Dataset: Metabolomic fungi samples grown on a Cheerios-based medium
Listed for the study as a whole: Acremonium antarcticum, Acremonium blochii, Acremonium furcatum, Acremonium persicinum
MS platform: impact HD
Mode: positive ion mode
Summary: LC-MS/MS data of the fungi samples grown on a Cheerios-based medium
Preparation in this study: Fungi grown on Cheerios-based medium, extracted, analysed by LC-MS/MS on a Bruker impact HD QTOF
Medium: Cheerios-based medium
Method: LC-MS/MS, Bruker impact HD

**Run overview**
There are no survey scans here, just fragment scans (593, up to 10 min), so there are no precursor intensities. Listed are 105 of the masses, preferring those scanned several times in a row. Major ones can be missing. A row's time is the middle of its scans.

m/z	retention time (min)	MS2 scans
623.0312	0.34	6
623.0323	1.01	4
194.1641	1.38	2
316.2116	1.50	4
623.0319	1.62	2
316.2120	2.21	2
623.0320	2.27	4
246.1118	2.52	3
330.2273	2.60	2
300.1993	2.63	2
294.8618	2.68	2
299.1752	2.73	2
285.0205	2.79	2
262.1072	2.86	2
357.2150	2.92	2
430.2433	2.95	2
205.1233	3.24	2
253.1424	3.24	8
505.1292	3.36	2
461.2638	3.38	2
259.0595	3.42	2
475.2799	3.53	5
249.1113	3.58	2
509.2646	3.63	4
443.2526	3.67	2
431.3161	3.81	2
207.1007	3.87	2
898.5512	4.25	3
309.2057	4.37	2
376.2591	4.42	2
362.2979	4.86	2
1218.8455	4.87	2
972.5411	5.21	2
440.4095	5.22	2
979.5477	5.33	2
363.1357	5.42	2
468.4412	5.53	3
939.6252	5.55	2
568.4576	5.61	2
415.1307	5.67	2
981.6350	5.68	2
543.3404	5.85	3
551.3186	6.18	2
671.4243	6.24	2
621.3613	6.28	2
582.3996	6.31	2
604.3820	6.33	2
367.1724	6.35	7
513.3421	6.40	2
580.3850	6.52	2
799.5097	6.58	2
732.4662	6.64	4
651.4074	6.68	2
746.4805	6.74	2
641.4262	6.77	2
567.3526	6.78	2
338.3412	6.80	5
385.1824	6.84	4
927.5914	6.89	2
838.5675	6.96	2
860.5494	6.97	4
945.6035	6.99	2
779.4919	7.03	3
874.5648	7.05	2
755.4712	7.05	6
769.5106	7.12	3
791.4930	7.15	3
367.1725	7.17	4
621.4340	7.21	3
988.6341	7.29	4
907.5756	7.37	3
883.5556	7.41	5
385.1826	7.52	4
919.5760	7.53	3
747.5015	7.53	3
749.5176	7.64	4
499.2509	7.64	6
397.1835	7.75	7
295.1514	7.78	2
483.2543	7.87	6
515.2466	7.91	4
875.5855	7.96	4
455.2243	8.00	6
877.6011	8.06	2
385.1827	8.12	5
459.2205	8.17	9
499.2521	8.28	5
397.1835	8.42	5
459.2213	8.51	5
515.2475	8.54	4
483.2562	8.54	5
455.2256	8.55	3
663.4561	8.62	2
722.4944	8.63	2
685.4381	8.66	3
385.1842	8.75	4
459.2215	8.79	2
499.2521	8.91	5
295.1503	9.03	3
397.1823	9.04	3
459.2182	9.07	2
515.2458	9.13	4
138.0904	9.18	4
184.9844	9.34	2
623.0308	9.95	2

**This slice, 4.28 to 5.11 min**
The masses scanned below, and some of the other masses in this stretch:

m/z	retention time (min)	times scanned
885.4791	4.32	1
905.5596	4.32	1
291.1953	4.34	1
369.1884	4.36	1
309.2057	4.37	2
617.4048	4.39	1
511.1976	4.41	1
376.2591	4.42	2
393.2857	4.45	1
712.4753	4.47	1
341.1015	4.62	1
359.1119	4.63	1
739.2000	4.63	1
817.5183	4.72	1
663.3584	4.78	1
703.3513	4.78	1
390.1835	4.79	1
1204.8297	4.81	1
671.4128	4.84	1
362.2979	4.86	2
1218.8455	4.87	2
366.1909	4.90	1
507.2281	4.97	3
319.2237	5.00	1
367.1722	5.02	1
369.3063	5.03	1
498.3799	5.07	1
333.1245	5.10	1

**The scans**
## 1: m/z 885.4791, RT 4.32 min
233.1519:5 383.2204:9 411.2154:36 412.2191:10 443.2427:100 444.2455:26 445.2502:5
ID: Composition C52H69O12+; not identified further.
Assigned peaks: 233.1519 = C15H21O2+ | 383.2204 = C24H31O4+ | 411.2154 = C25H31O5+ | 443.2427 = C26H35O6+

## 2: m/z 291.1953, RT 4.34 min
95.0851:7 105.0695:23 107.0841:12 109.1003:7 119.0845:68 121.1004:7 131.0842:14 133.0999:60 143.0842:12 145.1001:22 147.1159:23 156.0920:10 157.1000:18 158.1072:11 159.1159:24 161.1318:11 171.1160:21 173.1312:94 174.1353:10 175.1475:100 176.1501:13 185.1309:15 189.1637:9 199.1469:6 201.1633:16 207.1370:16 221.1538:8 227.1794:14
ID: Composition C18H27O3+; not identified further.
Assigned peaks: 95.0851 = C7H11+ (C11H16O3 lost) | 105.0695 = C8H9+ (C10H18O3 lost) | 107.0841 = C8H11+ (C10H16O3 lost) | 109.1003 = C8H13+ (C10H14O3 lost) | 119.0845 = C9H11+ (C9H16O3 lost) | 121.1004 = C9H13+ (C9H14O3 lost) | 131.0842 = C10H11+ (C8H16O3 lost) | 133.0999 = C10H13+ (C8H14O3 lost) | 143.0842 = C11H11+ (C7H16O3 lost) | 145.1001 = C11H13+ (C7H14O3 lost) | 147.1159 = C11H15+ (C7H12O3 lost) | 157.1000 = C12H13+ (C6H14O3 lost) | 159.1159 = C12H15+ (C6H12O3 lost) | 161.1318 = C12H17+ (C6H10O3 lost) | 171.1160 = C13H15+ (C5H12O3 lost) | 173.1312 = C13H17+ (C5H10O3 lost) | 175.1475 = C13H19+ (C5H8O3 lost) | 185.1309 = C14H17+ (C4H10O3 lost) | 189.1637 = C14H21+ (C4H6O3 lost) | 199.1469 = C15H19+ (C3H8O3 lost) | 201.1633 = C15H21+ (C3H6O3 lost) | 207.1370 = C13H19O2+ (C5H8O lost) | 221.1538 = C14H21O2+ (C4H6O lost) | 227.1794 = C17H23+ (CH2O2 + H2O lost)

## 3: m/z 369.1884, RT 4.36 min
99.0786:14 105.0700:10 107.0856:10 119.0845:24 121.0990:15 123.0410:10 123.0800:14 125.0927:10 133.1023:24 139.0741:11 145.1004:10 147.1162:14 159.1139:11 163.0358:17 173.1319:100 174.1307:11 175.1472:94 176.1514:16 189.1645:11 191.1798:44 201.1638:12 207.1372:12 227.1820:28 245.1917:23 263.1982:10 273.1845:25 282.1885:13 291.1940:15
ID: Tentatively 3-Hydroxytetradecane-1,3,4-tricarboxylate, CCCCCCCCCCC(C(=O)O)C(O)(CCC(=O)O)C(=O)O or a related isomer (C17H30O7, [M+Na]+). This ion alone may not settle the call.
Assigned peaks: 105.0700 = C8H9+ | 107.0856 = C8H11+ | 119.0845 = C9H11+ | 123.0800 = C8H11O+ | 125.0927 = C6H14NaO+ | 139.0741 = C8H11O2+ | 145.1004 = C11H13+ | 147.1162 = C11H15+ | 163.0358 = C7H8NaO3+ | 173.1319 = C13H17+ | 175.1472 = C13H19+ | 189.1645 = C14H21+ | 191.1798 = C14H23+ (C3H7NaO7 lost) | 201.1638 = C15H21+ | 207.1372 = C13H19O2+ | 263.1982 = C15H28NaO2+ (C2H2O5 lost) | 291.1940 = C16H28NaO3+ (CH2O4 lost)

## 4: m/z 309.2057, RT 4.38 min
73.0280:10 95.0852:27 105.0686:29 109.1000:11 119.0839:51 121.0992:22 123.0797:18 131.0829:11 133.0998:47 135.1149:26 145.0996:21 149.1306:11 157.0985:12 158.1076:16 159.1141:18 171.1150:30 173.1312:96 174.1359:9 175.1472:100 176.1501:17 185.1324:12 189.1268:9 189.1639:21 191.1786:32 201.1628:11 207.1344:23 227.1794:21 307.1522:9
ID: Composition C18H29O4+; not identified further.
Assigned peaks: 73.0280 = C3H5O2+ | 95.0852 = C7H11+ | 105.0686 = C8H9+ | 109.1000 = C8H13+ | 123.0797 = C8H11O+ (C10H18O3 lost) | 133.0998 = C10H13+ (C8H16O4 lost) | 145.0996 = C11H13+ (C7H16O4 lost) | 173.1312 = C13H17+ (C5H12O4 lost) | 175.1472 = C13H19+ (C5H10O4 lost) | 189.1268 = C13H17O+ (C5H12O3 lost) | 189.1639 = C14H21+ (C4H8O4 lost) | 191.1786 = C14H23+ (C4H6O4 lost) | 201.1628 = C15H21+ (C3H8O4 lost) | 227.1794 = C17H23+

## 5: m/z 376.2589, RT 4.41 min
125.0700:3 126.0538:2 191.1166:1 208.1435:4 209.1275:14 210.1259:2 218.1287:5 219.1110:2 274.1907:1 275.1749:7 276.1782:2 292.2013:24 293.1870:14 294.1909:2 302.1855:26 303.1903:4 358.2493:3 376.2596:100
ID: [M+H]+ of C21H33N3O3, probably CC(C)(C)C(=O)Nc1cc(NC(=O)C(C)(C)C)cc(NC(=O)C(C)(C)C)c1. Likely class: Benzene and substituted derivatives.
Structure candidates for C21H33N3O3 [M+H]+, most likely first: CC(C)(C)C(=O)Nc1cc(NC(=O)C(C)(C)C)cc(NC(=O)C(C)(C)C)c1 0.71 | not listed 0.29
Assigned peaks: 125.0700 = C6H9N2O+ | 126.0538 = C6H8NO2+ | 208.1435 = C11H18N3O+ (C10H16O2 lost) | 209.1275 = C11H17N2O2+ (C10H17NO lost) | 218.1287 = C12H16N3O+ (C9H18O2 lost) | 219.1110 = C12H15N2O2+ (C9H19NO lost) | 274.1907 = C16H24N3O+ (C5H10O2 lost) | 275.1749 = C16H23N2O2+ (piece *c1cc(NC(=O)C(C)(C)C)cc(NC(=O)C(C)(C)C)c1) | 292.2013 = C16H26N3O2+ (piece *Nc1cc(NC(=O)C(C)(C)C)cc(NC(=O)C(C)(C)C)c1) | 302.1855 = C17H24N3O2+ (C4H10O lost) | 358.2493 = C21H32N3O2+ (H2O lost) | 376.2596 = C21H34N3O3+ precursor

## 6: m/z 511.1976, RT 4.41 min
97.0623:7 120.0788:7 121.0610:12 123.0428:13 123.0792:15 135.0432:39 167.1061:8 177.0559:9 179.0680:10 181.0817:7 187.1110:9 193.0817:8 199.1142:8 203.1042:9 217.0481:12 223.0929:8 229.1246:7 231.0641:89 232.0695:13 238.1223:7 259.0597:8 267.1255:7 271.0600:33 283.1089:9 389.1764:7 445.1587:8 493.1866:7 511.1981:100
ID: C28H31O9+; most likely C28H30O9 as [M+H]+. No structure assigned. A better scan would help confirm this.
Structure candidates for C28H30O9 [M+H]+, most likely first: Terreulactone A, COc1ccc(-c2cc3c(c(=O)o2)CC2(O)C(C)(CCC45OC(=O)C(OC)(C(=O)C24C)C5(C)C)O3)cc1 0.31 | Millmerranone E, COc1ccc(-c2cc3c(c(=O)o2)CC2(O)C(C)(CCC4(O)C(C)(C)C5=C(OCO5)C(=O)C24C)O3)cc1 0.21 | not listed 0.48
Assigned peaks: 123.0792 = C8H11O+ | 135.0432 = C8H7O2+ | 167.1061 = C10H15O2+ | 187.1110 = C13H15O+ | 217.0481 = C12H9O4+ | 231.0641 = C13H11O4+ | 259.0597 = C14H11O5+ | 271.0600 = C15H11O5+ | 283.1089 = C21H15O+ | 493.1866 = C28H29O8+ (H2O lost) | 511.1981 = C28H31O9+ precursor

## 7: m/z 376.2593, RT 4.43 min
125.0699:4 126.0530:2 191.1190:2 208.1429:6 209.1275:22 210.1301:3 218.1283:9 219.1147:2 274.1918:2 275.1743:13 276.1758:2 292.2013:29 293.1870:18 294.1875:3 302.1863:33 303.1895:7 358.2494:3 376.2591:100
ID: [M+H]+ of C21H33N3O3, probably CC(C)(C)C(=O)Nc1cc(NC(=O)C(C)(C)C)cc(NC(=O)C(C)(C)C)c1. Likely class: Benzene and substituted derivatives.
Structure candidates for C21H33N3O3 [M+H]+, most likely first: CC(C)(C)C(=O)Nc1cc(NC(=O)C(C)(C)C)cc(NC(=O)C(C)(C)C)c1 0.71 | not listed 0.29
Assigned peaks: 125.0699 = C6H9N2O+ | 208.1429 = C11H18N3O+ (C10H16O2 lost) | 209.1275 = C11H17N2O2+ (C10H17NO lost) | 218.1283 = C12H16N3O+ (C9H18O2 lost) | 274.1918 = C16H24N3O+ (C5H10O2 lost) | 275.1743 = C16H23N2O2+ (piece *c1cc(NC(=O)C(C)(C)C)cc(NC(=O)C(C)(C)C)c1) | 292.2013 = C16H26N3O2+ (piece *Nc1cc(NC(=O)C(C)(C)C)cc(NC(=O)C(C)(C)C)c1) | 302.1863 = C17H24N3O2+ (C4H10O lost) | 358.2494 = C21H32N3O2+ (H2O lost) | 376.2591 = C21H34N3O3+ precursor

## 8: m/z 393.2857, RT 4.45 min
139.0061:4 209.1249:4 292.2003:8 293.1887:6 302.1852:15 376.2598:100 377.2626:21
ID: Comes out with scan 5, and together they fit one molecule, C21H33N3O3, as [M+H]+ there and [M+NH4]+ here. [M+NH4]+ of C21H33N3O3; best candidate, uncertain: CC(C)(C)C(=O)Nc1cc(NC(=O)C(C)(C)C)cc(NC(=O)C(C)(C)C)c1. Likely class: Benzene and substituted derivatives.
Structure candidates for C21H33N3O3 [M+NH4]+, most likely first: CC(C)(C)C(=O)Nc1cc(NC(=O)C(C)(C)C)cc(NC(=O)C(C)(C)C)c1 0.66 | N-[3,5-bis(2-methylbutanoylamino)phenyl]-2-methylbutanamide, CCC(C)C(=O)Nc1cc(NC(=O)C(C)CC)cc(NC(=O)C(C)CC)c1 0.05 | not listed 0.29
Assigned peaks: 292.2003 = C16H26N3O2+ (C5H11NO lost) | 376.2598 = C21H34N3O3+ (NH3 lost)

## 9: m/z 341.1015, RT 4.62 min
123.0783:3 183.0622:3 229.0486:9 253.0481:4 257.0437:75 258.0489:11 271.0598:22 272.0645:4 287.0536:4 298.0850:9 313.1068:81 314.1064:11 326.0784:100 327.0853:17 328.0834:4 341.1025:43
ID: Composition C19H17O6+; not identified further.
Assigned peaks: 229.0486 = C13H9O4+ (C6H8O2 lost) | 257.0437 = C14H9O5+ (C5H8O lost) | 271.0598 = C15H11O5+ (C4H6O lost) | 287.0536 = C15H11O6+ (C4H6 lost) | 313.1068 = C18H17O5+ (CO lost) | 327.0853 = C18H15O6+ (CH2 lost) | 341.1025 = C19H17O6+ precursor

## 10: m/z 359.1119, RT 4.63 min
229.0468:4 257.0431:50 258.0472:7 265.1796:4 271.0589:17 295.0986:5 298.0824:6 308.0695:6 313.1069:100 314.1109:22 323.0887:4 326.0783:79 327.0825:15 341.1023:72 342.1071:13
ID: C19H19O7+; most likely C19H18O7 as [M+H]+. No structure assigned.
Assigned peaks: 257.0431 = C14H9O5+ (C5H10O2 lost) | 271.0589 = C15H11O5+ (C4H8O2 lost) | 313.1069 = C18H17O5+ (CH2O2 lost) | 323.0887 = C19H15O5+ (2 H2O lost) | 341.1023 = C19H17O6+ (H2O lost)

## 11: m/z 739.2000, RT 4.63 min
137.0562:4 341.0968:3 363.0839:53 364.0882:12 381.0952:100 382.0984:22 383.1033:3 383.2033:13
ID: Appears at about the same time as scan 10, and together they fit one molecule, C19H18O7, as [M+H]+ there and [2M+Na]+ here. From this scan alone: Tentative formulas, best first: C38H36NaO14+, score 0.10.

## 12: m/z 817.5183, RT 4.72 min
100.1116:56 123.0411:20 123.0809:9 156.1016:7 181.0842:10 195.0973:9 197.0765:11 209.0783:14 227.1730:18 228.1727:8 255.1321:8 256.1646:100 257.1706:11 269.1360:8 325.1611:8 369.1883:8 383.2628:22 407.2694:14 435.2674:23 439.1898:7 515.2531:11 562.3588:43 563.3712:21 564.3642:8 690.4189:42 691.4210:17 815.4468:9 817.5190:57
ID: Low-mass fragments fit 123.0809 C8H11O+, 100.1116 C6H14N+.

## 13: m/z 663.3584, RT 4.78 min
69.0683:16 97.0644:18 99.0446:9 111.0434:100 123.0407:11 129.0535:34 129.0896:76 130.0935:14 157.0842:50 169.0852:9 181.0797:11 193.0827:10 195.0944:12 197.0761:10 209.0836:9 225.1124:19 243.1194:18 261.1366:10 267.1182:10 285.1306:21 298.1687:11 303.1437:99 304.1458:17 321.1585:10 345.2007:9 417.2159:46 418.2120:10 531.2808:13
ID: C32H55O14+; most likely C32H54O14 as [M+H]+. No structure assigned. Likely class: Peptidomimetics.
Assigned peaks: 97.0644 = C6H9O+ | 99.0446 = C5H7O2+ | 111.0434 = C6H7O2+ | 129.0535 = C6H9O3+ | 129.0896 = C7H13O2+ | 169.0852 = C9H13O3+ | 225.1124 = C12H17O4+ | 267.1182 = C21H15+ | 285.1306 = C14H21O6+ | 303.1437 = C14H23O7+ | 531.2808 = C26H43O11+ (C6H12O3 lost)

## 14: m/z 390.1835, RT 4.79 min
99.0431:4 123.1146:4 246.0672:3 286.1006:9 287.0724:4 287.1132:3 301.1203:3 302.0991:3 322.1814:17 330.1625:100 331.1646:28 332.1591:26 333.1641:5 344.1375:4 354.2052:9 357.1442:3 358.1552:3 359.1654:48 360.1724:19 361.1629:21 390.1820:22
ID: Precursor loses CH2O to 360.1724, C2H4O2 to 330.1625.

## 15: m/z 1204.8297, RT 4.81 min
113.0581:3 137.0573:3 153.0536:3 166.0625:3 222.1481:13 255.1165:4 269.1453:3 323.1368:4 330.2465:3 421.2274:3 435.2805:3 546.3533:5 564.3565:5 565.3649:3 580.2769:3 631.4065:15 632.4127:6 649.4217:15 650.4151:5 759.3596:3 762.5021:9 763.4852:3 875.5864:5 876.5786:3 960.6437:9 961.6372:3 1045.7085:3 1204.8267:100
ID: Composition C61H110N11O13+; not identified further. Likely class: Peptidomimetics.
Assigned peaks: 153.0536 = C8H9O3+ | 222.1481 = C13H20NO2+ | 330.2465 = C15H32N5O3+ | 759.3596 = C30H51N10O13+ | 1204.8267 = C61H110N11O13+ precursor

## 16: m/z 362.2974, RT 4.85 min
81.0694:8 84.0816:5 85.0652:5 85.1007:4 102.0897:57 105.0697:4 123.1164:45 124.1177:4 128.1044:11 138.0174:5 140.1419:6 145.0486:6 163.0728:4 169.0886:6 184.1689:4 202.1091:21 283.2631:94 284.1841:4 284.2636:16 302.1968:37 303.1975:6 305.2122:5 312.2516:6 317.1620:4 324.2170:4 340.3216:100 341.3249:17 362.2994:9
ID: Low-mass fragments fit 140.1419 C9H18N+, 123.1164 C9H15+, 84.0816 C5H10N+, 81.0694 C6H9+.

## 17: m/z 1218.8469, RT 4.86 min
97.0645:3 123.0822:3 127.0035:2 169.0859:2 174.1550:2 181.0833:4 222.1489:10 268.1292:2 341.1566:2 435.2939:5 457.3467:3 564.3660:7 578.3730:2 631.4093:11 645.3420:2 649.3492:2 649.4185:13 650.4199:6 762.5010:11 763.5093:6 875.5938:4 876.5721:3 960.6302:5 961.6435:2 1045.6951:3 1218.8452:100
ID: Composition C62H112N11O13+; not identified further. Likely class: Peptidomimetics.
Assigned peaks: 97.0645 = C6H9O+ | 127.0035 = C5H3O4+ | 169.0859 = C9H13O3+ | 181.0833 = C6H9N6O+ | 222.1489 = C13H20NO2+ | 1218.8452 = C62H112N11O13+ precursor

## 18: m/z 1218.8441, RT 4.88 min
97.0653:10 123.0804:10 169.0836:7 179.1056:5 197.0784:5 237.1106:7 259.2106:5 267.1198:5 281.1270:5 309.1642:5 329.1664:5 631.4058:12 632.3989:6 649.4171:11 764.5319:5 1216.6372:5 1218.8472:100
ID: C62H112N11O13+; most likely C62H111N11O13 as [M+H]+. No structure assigned. Likely class: Peptidomimetics.
Assigned peaks: 97.0653 = C6H9O+ | 123.0804 = C8H11O+ | 179.1056 = C11H15O2+ | 197.0784 = C6H9N6O2+ | 1218.8472 = C62H112N11O13+ precursor

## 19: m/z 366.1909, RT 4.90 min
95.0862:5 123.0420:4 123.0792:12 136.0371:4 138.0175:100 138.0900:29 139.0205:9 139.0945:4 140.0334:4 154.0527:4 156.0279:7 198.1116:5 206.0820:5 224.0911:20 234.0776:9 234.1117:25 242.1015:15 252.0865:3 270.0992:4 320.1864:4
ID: Tentative composition C19H28NO6+.
Structure candidates for C19H27NO6 [M+H]+, most likely first: Harzianic acid, CCCC=CC=CC(O)=C1C(=O)C(CC(O)(C(=O)O)C(C)C)N(C)C1=O 0.32 | CCCC=CC=CC(O)=C1C(=O)NC(CC(O)(C(=O)O)C(C)CC)C1=O (in silico) 0.06 | not listed 0.62
Assigned peaks: 95.0862 = C7H11+ | 123.0792 = C8H11O+ | 138.0175 = C6H4NO3+ | 138.0900 = C8H12NO+ | 156.0279 = C6H6NO4+ | 198.1116 = C10H16NO3+ (C9H12O3 lost) | 206.0820 = C11H12NO3+ (C8H16O3 lost) | 224.0911 = C11H14NO4+ (C8H14O2 lost) | 234.1117 = C13H16NO3+ (C6H12O3 lost) | 242.1015 = C11H16NO5+ (C8H12O lost) | 320.1864 = C18H26NO4+ (CH2O2 lost)

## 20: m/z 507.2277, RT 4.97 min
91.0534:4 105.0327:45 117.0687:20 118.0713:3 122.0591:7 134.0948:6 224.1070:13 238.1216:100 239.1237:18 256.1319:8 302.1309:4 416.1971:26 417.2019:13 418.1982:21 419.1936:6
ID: Tentative: Asperphenamate (C32H30N2O4, [M+H]+), O=C(NC(COC(=O)C(Cc1ccccc1)NC(=O)c1ccccc1)Cc1ccccc1)c1ccccc1, or a close isomer. Belongs to Carboxylic acids and derivatives.
Assigned peaks: 105.0327 = C7H5O+ | 117.0687 = C9H9+ | 122.0591 = C7H8NO+ | 134.0948 = C9H12N+ | 224.1070 = C15H14NO+ | 238.1216 = C16H16NO+ | 256.1319 = C16H18NO2+

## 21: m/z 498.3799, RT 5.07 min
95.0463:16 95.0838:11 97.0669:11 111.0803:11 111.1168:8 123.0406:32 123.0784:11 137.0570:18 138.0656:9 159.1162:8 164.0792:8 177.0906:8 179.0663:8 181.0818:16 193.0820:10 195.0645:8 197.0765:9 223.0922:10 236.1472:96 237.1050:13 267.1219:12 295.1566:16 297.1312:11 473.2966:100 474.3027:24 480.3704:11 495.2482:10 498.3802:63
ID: Tentative composition C28H52NO6+. Much of the strong signal is not assigned to this ion.

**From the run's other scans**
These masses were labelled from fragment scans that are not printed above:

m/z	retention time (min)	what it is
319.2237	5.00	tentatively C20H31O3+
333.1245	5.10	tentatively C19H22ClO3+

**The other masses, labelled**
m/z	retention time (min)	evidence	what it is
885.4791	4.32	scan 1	C52H69O12+
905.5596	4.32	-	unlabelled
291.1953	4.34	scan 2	C18H27O3+
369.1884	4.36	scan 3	tentatively 3-Hydroxytetradecane-1,3,4-tricarboxylate or an isomer, C17H30O7 [M+Na]+
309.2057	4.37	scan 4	C18H29O4+
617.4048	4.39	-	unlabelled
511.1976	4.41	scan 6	probably C28H30O9 [M+H]+
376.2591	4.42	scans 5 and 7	likely CC(C)(C)C(=O)Nc1cc(NC(=O)C(C)(C)C)cc(NC(=O)C(C)(C)C)c1, C21H33N3O3 [M+H]+, usually a lab contaminant
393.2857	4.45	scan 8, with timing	probably [M+NH4]+ of the molecule that gives 376.2591 (C21H33N3O3), usually a lab contaminant
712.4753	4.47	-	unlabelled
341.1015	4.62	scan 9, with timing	probably [M+H-H2O]+ of the molecule that gives 359.1119 (C19H18O7)
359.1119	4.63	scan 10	probably C19H18O7 [M+H]+
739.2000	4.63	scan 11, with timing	probably [2M+Na]+ of the molecule that gives 359.1119 (C19H18O7)
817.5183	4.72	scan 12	unlabelled
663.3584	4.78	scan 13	probably C32H54O14 [M+H]+
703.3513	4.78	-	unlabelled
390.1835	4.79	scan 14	unlabelled
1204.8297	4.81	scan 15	C61H110N11O13+
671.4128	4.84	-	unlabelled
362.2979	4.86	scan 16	unlabelled
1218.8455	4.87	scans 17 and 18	probably C62H111N11O13 [M+H]+
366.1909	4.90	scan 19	tentatively C19H28NO6+
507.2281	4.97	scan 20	tentatively Asperphenamate or an isomer, C32H30N2O4 [M+H]+
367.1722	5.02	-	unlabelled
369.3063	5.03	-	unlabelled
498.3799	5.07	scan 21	tentatively C28H52NO6+ (the spectrum may be mixed)

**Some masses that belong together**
- At 4.42 min, 2 masses probably come from one molecule, likely CC(C)(C)C(=O)Nc1cc(NC(=O)C(C)(C)C)cc(NC(=O)C(C)(C)C)c1 (C21H33N3O3), usually a lab contaminant: 376.2591 [M+H]+ and 393.2857 [M+NH4]+.
- At 4.63 min, 3 masses probably come from one molecule, C19H18O7: 359.1119 [M+H]+, 341.1015 [M+H-H2O]+ and 739.2000 [2M+Na]+.